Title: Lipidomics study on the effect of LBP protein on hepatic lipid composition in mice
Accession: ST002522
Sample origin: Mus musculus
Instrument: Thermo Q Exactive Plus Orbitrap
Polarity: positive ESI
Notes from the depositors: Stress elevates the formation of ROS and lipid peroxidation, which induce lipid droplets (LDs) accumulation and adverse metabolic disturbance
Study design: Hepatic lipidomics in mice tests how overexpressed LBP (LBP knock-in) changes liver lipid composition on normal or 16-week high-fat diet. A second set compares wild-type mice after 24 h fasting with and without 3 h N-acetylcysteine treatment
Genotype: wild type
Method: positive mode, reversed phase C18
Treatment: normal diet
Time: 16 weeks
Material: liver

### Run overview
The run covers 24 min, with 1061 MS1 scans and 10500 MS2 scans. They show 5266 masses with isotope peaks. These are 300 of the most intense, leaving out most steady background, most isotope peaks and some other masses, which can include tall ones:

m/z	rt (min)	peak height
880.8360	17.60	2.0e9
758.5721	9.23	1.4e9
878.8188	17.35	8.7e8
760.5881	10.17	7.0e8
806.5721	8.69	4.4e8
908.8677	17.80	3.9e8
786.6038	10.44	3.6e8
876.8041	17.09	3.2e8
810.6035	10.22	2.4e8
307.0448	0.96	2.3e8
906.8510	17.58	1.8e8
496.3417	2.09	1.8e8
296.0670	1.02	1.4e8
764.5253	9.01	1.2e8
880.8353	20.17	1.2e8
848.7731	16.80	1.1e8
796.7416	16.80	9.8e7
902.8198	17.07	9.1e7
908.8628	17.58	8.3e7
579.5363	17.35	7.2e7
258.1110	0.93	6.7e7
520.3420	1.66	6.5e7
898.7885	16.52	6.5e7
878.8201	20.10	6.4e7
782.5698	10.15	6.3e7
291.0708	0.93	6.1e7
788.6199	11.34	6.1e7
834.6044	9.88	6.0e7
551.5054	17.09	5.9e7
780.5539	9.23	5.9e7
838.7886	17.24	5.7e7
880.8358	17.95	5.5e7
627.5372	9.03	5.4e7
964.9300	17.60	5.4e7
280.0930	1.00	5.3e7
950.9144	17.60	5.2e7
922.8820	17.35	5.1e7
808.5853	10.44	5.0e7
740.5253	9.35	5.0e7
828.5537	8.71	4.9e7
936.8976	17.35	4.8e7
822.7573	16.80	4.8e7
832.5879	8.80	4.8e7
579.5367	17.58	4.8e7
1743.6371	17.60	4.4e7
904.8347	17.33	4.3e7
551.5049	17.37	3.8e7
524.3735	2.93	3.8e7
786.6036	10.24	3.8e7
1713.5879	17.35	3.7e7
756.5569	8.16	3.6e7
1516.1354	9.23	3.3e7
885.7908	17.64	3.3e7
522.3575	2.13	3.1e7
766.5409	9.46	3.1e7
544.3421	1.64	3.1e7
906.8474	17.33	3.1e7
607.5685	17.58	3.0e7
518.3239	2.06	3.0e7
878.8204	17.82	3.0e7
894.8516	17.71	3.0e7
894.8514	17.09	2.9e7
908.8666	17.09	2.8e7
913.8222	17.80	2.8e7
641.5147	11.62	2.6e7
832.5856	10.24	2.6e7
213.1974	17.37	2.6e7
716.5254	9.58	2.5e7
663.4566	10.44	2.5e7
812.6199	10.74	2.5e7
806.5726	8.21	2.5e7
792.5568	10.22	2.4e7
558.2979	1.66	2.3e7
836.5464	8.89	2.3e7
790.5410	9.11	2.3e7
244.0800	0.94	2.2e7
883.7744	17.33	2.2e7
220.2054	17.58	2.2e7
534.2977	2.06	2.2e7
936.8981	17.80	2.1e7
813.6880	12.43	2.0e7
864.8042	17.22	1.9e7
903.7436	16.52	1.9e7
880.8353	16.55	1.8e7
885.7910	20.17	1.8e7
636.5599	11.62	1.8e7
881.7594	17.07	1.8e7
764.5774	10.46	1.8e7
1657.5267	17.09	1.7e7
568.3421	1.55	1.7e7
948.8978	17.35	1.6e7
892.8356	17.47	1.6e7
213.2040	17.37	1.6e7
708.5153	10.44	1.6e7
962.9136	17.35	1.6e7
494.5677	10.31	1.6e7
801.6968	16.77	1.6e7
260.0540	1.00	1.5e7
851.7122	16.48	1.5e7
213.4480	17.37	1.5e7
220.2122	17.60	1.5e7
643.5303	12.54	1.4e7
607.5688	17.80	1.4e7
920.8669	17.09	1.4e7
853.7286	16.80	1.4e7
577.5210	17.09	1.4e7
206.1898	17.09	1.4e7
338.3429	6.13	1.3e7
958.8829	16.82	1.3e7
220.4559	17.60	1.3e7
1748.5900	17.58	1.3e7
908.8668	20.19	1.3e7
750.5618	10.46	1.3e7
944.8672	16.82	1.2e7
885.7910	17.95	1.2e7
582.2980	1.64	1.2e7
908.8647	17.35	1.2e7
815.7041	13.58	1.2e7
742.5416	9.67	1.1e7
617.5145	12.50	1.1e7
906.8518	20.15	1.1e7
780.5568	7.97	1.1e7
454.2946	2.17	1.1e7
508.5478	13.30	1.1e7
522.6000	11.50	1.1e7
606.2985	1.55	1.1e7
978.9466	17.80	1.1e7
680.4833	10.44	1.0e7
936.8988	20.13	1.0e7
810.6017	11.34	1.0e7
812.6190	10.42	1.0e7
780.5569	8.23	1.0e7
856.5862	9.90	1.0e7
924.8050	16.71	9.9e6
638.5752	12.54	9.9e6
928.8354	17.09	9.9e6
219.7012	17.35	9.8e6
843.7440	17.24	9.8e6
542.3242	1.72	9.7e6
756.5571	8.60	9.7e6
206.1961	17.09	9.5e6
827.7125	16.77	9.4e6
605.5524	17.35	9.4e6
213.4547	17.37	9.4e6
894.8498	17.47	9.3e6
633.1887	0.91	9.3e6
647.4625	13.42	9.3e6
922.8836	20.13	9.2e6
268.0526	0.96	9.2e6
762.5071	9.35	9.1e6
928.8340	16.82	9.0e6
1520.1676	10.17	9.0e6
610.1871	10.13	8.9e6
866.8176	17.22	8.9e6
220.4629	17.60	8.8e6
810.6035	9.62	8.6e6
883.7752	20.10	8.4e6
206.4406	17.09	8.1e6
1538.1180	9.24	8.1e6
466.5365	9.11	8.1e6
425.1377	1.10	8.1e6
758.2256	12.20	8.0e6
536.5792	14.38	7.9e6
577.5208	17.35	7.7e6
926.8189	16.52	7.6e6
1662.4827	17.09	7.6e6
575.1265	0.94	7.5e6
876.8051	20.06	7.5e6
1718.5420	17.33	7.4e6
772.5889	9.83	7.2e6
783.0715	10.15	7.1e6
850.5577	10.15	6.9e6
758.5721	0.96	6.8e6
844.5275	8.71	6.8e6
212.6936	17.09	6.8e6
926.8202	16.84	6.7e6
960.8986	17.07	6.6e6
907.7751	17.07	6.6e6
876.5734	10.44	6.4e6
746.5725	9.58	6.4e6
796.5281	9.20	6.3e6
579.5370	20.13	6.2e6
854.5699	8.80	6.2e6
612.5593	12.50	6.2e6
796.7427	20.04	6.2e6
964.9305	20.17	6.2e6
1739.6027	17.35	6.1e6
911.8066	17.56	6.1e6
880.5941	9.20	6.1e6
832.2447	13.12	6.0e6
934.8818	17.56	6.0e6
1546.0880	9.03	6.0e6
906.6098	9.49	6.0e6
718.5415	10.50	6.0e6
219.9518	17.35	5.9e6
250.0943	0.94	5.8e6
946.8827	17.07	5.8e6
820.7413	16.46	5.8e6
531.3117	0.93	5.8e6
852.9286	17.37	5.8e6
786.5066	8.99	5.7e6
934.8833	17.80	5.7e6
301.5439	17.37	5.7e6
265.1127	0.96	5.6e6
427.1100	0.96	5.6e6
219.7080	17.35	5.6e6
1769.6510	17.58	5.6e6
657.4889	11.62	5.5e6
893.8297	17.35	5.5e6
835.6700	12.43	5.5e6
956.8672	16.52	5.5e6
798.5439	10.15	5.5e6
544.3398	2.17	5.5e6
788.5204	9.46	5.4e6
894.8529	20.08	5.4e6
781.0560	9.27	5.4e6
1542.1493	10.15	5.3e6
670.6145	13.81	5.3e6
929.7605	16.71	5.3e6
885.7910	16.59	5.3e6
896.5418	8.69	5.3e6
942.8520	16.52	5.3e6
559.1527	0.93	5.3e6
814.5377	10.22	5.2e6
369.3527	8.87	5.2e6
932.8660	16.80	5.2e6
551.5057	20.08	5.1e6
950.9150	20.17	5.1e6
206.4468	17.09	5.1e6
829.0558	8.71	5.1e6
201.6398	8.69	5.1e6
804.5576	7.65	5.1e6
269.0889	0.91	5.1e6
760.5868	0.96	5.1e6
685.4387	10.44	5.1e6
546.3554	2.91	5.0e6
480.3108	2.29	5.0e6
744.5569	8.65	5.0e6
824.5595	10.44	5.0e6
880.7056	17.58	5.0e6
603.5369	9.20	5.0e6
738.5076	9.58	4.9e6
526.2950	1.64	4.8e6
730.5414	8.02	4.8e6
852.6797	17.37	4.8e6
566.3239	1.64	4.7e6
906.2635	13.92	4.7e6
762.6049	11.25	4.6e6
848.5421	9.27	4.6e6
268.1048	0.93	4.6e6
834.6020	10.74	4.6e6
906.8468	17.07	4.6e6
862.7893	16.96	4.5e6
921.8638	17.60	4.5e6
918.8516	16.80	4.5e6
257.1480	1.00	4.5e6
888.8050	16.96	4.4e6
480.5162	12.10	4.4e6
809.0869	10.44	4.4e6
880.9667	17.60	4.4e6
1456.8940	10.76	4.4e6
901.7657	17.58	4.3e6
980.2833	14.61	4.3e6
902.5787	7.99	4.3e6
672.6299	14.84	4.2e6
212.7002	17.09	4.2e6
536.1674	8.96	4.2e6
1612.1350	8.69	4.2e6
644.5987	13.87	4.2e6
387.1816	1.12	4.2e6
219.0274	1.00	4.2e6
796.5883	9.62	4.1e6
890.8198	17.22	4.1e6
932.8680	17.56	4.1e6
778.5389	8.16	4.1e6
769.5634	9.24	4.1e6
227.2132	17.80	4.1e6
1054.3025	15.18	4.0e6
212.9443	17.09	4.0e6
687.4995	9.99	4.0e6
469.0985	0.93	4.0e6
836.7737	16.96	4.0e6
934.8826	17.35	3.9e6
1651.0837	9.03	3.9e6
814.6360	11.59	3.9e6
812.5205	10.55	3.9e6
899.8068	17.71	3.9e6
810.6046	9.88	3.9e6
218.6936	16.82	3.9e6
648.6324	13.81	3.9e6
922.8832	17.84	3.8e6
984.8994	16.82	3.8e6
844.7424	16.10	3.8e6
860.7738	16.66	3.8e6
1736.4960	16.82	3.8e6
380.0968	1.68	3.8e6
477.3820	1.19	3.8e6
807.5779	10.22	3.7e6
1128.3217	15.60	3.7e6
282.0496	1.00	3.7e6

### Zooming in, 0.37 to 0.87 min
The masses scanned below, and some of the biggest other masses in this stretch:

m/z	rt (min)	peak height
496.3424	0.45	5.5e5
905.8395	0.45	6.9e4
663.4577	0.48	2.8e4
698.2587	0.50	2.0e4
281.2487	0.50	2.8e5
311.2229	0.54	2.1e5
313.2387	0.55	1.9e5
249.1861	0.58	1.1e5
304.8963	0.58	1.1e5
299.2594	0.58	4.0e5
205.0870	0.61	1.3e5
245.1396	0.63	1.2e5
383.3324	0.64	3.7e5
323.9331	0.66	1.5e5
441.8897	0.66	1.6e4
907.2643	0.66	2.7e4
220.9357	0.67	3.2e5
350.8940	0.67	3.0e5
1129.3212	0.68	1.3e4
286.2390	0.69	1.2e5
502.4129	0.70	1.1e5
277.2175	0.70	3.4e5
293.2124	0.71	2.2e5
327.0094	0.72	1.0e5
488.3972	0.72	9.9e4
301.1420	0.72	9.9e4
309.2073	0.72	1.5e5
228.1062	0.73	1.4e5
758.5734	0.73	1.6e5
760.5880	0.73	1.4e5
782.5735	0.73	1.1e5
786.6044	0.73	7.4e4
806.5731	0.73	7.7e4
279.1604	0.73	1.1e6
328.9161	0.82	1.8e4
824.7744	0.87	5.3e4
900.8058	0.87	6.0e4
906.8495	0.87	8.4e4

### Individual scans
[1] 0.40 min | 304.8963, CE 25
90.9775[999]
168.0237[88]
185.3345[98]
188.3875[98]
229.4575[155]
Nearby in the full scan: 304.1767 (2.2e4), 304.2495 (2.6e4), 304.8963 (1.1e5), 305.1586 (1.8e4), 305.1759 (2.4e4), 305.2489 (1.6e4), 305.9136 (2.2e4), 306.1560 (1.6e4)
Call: Reads as inorganic or metal-containing ion. This scan alone may not settle the call. Confidence 0.78.

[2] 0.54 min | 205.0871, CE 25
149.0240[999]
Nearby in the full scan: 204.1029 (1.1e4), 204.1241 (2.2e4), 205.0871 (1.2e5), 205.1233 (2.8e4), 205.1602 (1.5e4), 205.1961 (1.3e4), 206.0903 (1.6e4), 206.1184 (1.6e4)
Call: The ion is C12H13O3+. Confidence 1.00. Class: Benzene and substituted derivatives.

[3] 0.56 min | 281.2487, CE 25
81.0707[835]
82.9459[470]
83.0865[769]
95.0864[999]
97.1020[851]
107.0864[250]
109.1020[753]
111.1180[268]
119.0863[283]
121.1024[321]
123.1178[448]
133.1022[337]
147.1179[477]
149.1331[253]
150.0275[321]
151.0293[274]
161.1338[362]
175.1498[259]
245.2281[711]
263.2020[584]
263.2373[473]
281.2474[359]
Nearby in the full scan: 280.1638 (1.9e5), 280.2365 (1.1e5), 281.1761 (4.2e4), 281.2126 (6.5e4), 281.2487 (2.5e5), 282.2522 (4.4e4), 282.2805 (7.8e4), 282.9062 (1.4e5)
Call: Peaks explained: 97.1020 C7H13+, 95.0864 C7H11+, 81.0707 C6H9+. The ion is C18H33O2+. Confidence 1.00.

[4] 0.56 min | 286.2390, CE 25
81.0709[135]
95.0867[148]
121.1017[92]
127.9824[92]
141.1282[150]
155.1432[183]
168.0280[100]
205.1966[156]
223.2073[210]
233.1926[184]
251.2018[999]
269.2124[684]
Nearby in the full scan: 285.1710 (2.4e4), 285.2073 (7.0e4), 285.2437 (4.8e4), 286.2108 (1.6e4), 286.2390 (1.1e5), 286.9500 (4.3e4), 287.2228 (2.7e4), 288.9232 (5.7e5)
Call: Ion C16H32NO3+, likely [M+NH4]+ of C16H28O3; structure open. Confidence 0.86.

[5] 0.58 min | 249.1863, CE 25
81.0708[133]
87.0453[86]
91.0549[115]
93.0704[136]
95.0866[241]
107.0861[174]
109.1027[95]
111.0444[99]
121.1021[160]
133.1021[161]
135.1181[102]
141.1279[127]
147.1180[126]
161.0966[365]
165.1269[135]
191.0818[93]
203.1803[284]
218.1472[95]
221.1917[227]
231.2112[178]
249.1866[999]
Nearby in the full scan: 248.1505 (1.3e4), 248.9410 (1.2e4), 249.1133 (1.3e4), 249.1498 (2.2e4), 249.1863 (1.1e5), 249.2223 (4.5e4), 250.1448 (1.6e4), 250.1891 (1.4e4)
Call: Fragments: 203.1803 C15H23+, 161.0966 C11H13O+, 95.0866 C7H11+. The ion is C16H25O2+. Confidence 1.00.

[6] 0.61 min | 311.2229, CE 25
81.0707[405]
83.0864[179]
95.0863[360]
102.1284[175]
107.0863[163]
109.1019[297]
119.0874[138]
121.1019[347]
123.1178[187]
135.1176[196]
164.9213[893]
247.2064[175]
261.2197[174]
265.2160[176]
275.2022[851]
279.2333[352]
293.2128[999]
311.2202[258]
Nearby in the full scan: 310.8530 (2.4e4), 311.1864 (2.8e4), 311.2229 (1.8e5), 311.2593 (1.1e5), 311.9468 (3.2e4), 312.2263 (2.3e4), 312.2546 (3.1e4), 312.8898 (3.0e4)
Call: Fragments: 293.2128 C18H29O3+, 275.2022 C18H27O2+. The ion is C18H31O4+. Confidence 0.97.

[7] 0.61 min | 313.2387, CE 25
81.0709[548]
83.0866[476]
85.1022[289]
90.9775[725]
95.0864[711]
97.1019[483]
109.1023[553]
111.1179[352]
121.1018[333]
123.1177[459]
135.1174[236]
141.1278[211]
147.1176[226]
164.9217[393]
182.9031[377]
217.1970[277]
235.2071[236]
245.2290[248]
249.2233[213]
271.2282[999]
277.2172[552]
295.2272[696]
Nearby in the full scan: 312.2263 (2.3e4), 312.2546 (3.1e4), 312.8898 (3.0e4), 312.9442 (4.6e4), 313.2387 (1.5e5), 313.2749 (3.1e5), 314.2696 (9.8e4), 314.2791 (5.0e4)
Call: Peaks explained: 271.2282 C16H31O3+, 109.1023 C8H13+, 95.0864 C7H11+. The ion is C18H33O4+. Confidence 0.97.

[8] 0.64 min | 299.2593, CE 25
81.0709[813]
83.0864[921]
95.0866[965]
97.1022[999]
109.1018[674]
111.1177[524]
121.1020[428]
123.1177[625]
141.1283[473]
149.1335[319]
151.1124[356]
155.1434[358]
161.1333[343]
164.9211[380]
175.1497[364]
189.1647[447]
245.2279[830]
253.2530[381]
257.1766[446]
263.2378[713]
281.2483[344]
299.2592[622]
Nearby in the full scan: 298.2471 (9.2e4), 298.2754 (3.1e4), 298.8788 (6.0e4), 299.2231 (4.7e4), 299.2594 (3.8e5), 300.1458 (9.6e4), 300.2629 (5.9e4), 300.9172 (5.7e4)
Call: Assigned product ions: 245.2279 C18H29+, 109.1018 C8H13+, 97.1022 C7H13+, 95.0866 C7H11+, 83.0864 C6H11+, 81.0709 C6H9+. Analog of FA 18:2; mass difference +18.0106, +H2O. That gives C18H35O3+. The scaffold is a hypothesis.

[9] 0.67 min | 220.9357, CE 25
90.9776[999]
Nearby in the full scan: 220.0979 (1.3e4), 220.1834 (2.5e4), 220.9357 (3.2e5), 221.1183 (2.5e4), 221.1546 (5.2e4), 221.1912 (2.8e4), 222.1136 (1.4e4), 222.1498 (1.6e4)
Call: Reads as inorganic or metal-containing ion. Confidence 0.65.

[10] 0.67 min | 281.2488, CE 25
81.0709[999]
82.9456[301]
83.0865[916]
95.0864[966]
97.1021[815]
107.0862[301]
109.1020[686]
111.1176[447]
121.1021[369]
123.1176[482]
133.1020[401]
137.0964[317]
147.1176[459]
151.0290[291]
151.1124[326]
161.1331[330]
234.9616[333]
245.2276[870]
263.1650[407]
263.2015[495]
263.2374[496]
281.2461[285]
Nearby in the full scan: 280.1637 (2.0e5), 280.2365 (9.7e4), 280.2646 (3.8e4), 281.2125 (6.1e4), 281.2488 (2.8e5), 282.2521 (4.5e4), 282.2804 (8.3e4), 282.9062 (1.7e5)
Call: Fragments: 95.0864 C7H11+, 83.0865 C6H11+, 81.0709 C6H9+. The ion is C18H33O2+. Confidence 0.99.

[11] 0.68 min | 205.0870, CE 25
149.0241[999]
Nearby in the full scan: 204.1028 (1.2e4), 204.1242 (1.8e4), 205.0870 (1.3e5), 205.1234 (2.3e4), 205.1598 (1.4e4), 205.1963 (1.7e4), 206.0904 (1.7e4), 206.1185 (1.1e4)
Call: The ion is C12H13O3+. Confidence 1.00.

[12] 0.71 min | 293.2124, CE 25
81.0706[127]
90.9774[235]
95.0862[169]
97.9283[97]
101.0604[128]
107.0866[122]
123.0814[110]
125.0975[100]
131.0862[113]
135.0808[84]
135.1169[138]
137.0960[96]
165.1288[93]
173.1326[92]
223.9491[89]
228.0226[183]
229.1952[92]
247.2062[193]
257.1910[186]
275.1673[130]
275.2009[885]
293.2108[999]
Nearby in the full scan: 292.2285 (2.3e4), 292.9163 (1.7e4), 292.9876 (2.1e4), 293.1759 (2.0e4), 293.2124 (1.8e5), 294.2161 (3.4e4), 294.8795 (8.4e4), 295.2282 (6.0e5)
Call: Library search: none. Formula: undetermined. Neutral losses: 2 H2O to 257.1910. Fragments with one fitting formula: 131.0862 C10H11+, 107.0866 C8H11+, 101.0604 C5H9O2+, 95.0862 C7H11+, 81.0706 C6H9+.

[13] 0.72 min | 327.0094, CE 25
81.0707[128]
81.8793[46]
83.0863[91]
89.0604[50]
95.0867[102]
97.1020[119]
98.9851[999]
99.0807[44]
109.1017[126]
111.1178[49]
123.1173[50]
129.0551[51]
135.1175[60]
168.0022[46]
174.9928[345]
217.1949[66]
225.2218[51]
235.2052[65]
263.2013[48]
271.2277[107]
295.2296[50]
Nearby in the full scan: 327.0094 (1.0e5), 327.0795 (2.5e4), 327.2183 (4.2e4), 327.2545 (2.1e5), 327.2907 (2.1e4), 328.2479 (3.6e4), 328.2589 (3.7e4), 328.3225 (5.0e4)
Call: Assigned product ions: 109.1017 C8H13+, 81.0707 C6H9+. The ion is C9H19Cl3O4P+. Confidence 0.96.
Structure candidates for C9H18Cl3O4P [M+H]+, most likely first:
- Tris(1-chloro-2-propyl)phosphate, CC(CCl)OP(=O)(OC(C)CCl)OC(C)CCl: 0.21
- Tris(2-chloropropyl) phosphate, CC(Cl)COP(=O)(OCC(C)Cl)OCC(C)Cl: 0.14
- 1-chloropropan-2-yl bis(2-chloropropyl) phosphate, CC(Cl)COP(=O)(OCC(C)Cl)OC(C)CCl: 0.03
- not listed: 0.62

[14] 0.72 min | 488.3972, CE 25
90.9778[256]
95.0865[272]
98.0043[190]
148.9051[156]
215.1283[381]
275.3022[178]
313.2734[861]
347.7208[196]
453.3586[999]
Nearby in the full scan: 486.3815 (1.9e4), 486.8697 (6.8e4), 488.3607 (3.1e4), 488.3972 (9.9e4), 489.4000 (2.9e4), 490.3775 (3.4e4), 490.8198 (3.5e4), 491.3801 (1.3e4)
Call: The ion is C27H54NO6+. This scan alone may not settle the call.

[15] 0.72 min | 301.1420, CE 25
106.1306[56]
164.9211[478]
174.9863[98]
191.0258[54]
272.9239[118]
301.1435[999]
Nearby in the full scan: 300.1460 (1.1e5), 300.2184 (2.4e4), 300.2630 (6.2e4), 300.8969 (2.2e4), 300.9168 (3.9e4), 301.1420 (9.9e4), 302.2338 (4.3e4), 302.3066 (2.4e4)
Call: The ion is C16H22NaO4+. This ion alone may not settle the call. The spectrum may be mixed.

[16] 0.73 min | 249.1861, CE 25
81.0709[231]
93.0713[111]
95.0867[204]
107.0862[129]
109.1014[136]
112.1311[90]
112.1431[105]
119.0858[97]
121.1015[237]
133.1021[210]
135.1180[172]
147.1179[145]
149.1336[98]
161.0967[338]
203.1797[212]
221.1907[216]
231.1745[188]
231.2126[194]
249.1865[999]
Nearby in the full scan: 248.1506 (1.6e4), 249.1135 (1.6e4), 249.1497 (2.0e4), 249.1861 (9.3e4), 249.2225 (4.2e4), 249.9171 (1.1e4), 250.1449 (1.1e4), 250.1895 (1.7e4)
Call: Fragment formulas: 161.0967 C11H13O+, 121.1015 C9H13+, 81.0709 C6H9+. The ion is C16H25O2+. Confidence 1.00.

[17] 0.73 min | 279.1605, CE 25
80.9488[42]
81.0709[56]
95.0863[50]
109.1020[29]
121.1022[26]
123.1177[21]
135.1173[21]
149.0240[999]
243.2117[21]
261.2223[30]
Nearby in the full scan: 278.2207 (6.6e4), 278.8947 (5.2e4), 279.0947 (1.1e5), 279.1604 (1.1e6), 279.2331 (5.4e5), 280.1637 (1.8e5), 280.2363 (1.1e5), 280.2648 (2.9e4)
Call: Assigned product ions: 149.0240 C8H5O3+, 95.0863 C7H11+, 81.0709 C6H9+. Ion C16H23O4+, likely [M+H]+ of C16H22O4; structure open. Confidence 0.97.

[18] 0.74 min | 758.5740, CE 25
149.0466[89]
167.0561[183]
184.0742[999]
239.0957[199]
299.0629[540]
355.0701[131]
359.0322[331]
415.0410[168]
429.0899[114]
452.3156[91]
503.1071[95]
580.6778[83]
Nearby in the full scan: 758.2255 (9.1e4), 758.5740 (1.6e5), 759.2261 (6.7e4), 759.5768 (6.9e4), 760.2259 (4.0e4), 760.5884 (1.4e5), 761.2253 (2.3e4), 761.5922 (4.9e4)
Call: Peaks explained: 452.3156 C22H47NO6P+, 184.0742 C5H15NO4P+, 149.0466 C5H9O5+. Lipid: PC 34:2 (C42H80NO8P, [M+H]+).

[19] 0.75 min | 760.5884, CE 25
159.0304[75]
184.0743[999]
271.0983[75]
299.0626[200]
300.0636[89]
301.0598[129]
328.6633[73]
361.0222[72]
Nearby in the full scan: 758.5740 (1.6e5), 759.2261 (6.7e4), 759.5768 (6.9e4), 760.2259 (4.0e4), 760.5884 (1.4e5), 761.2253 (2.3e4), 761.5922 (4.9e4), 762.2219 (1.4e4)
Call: Fragment formulas: 271.0983 C16H15O4+, 184.0743 C5H15NO4P+. Lipid: PC 34:1 (C42H82NO8P, [M+H]+).

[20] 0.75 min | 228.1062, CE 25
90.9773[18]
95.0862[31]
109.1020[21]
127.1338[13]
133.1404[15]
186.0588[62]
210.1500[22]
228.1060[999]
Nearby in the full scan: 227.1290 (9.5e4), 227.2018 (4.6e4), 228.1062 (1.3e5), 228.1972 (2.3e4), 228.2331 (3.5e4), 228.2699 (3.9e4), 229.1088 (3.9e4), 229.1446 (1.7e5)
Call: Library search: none. Formula: undetermined. Neutral losses: C3H6 to 186.0588. Fragments with one fitting formula: 109.1020 C8H13+, 95.0862 C7H11+. The spectrum may be mixed.

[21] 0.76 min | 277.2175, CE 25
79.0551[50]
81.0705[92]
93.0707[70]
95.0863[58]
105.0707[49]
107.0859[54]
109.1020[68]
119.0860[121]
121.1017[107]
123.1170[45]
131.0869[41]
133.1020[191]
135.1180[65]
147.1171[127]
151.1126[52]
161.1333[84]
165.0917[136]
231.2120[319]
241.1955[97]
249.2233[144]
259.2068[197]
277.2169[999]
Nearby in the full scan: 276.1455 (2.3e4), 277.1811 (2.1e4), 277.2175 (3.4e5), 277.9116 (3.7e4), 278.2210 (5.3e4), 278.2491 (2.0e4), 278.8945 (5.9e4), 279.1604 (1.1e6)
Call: Fragment formulas: 259.2068 C18H27O+, 231.2120 C17H27+, 133.1020 C10H13+. The ion is C18H29O2+. Confidence 1.00.

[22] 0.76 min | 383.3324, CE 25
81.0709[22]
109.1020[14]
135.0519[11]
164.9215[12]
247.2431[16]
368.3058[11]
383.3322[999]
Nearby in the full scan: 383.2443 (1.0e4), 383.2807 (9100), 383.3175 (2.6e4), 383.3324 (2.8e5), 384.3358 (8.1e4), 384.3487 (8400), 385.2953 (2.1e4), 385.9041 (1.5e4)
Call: Fragments: 247.2431 C18H31+, 109.1020 C8H13+, 81.0709 C6H9+. The ion is C27H43O+. Confidence 0.98.
Structure candidates, most likely first:
- 7-Oxocholesterol, CC(C)CCCC(C)C1CCC2C3C(=O)C=C4CC(O)CCC4(C)C3CCC12C as [M+H-H2O]+: 0.33
- CC(C)CCCC(C)C1CCC2C3C(C=O)=C4C=CCCC4(C)C3CCC12C as [M+H]+: 0.09
- CC(C)CCCC(C)C1CCC2C3C=CC4(OO)CC(O)CCC4(C)C3CCC12C as [M+H-2H2O]+: 0.07
- not listed: 0.51

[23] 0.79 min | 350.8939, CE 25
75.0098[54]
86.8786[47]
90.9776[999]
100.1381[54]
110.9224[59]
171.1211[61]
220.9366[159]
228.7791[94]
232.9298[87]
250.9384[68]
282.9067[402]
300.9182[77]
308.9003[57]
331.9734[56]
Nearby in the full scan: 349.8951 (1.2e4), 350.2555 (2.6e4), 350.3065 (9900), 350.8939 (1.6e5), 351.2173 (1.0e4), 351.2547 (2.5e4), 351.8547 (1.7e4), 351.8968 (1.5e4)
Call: Reads as inorganic or metal-containing ion. Confidence 0.80.

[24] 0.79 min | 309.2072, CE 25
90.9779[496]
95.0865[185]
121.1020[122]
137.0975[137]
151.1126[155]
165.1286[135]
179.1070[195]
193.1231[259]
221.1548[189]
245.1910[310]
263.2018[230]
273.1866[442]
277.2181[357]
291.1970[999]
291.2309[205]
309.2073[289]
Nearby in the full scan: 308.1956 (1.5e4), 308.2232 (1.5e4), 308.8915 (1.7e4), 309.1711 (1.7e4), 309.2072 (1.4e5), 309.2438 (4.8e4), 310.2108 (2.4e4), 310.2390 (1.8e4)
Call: Fragment formulas: 291.1970 C18H27O3+, 273.1866 C18H25O2+, 263.2018 C17H27O2+, 193.1231 C12H17O2+. The ion is C18H29O4+. Confidence 0.98.

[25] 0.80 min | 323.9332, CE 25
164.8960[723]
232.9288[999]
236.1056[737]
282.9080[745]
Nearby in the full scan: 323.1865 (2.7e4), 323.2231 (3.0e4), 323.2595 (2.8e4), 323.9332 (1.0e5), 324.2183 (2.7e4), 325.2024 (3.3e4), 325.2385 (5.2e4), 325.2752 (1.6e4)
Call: Reads as inorganic or metal-containing ion. Confidence 0.65.

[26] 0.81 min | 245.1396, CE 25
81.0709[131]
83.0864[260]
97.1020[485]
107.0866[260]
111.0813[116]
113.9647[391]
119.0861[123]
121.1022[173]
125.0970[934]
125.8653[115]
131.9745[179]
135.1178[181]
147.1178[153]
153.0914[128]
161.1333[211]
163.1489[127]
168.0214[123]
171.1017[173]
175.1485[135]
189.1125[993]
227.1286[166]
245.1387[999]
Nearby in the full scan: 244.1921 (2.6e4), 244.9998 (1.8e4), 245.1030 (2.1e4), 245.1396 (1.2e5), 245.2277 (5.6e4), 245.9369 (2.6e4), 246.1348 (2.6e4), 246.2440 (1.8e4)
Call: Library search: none. Formula: undetermined. Fragments with one fitting formula: 135.1178 C10H15+, 125.0970 C8H13O+, 107.0866 C8H11+, 97.1020 C7H13+, 83.0864 C6H11+. The spectrum may be mixed.

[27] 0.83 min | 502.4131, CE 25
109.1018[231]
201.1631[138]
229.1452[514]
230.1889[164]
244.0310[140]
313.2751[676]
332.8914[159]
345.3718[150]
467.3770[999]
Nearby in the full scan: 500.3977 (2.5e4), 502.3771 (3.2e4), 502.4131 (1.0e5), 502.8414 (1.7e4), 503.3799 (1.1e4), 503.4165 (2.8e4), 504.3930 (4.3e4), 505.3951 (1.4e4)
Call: Peaks explained: 467.3770 C28H51O5+, 313.2751 C19H37O3+, 229.1452 C12H21O4+, 109.1018 C8H13+. Tentative composition C28H56NO6+.

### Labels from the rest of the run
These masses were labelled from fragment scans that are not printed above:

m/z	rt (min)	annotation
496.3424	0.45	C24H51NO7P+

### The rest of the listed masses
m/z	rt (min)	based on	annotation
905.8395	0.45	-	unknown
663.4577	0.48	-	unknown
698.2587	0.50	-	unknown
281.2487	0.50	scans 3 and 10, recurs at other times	C18H33O2+ (perhaps background, or a peak's tail)
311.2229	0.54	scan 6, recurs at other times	C18H31O4+ (perhaps background, or a peak's tail)
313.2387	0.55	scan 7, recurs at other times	C18H33O4+ (perhaps background, or a peak's tail)
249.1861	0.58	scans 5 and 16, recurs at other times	C16H25O2+ (perhaps background, or a peak's tail)
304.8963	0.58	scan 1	probably an inorganic or metal-containing ion
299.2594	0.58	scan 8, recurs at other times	C18H35O3+ (perhaps background, or a peak's tail)
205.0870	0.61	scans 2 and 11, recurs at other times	C12H13O3+ (perhaps background, or a peak's tail)
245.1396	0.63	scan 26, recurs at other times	unknown (perhaps background, or a peak's tail)
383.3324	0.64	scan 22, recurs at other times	C27H43O+ (perhaps background, or a peak's tail)
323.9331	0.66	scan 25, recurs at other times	probably an inorganic or metal-containing ion (perhaps background, or a peak's tail)
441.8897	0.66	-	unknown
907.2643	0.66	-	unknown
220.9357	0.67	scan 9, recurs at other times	probably an inorganic or metal-containing ion (perhaps background, or a peak's tail)
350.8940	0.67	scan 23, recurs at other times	probably an inorganic or metal-containing ion (perhaps background, or a peak's tail)
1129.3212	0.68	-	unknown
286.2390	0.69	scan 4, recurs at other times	probably C16H28O3 [M+NH4]+ (perhaps background, or a peak's tail)
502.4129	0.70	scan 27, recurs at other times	tentatively C28H56NO6+ (perhaps background, or a peak's tail)
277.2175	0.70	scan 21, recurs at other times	C18H29O2+ (perhaps background, or a peak's tail)
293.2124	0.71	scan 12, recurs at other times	unknown (perhaps background, or a peak's tail)
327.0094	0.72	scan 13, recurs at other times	C9H19Cl3O4P+ (perhaps background, or a peak's tail)
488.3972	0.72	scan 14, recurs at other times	probably C27H54NO6+ (perhaps background, or a peak's tail)
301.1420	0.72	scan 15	probably C16H22NaO4+ (the spectrum may be mixed)
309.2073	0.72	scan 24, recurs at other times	C18H29O4+ (perhaps background, or a peak's tail)
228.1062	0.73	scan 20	unknown
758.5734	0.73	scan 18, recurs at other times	PC 34:2, C42H80NO8P [M+H]+ (perhaps background, or a peak's tail)
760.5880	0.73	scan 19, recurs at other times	PC 34:1, C42H82NO8P [M+H]+ (perhaps background, or a peak's tail)
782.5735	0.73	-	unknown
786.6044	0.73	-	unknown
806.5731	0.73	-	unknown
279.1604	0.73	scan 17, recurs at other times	probably C16H22O4 [M+H]+ (perhaps background, or a peak's tail)
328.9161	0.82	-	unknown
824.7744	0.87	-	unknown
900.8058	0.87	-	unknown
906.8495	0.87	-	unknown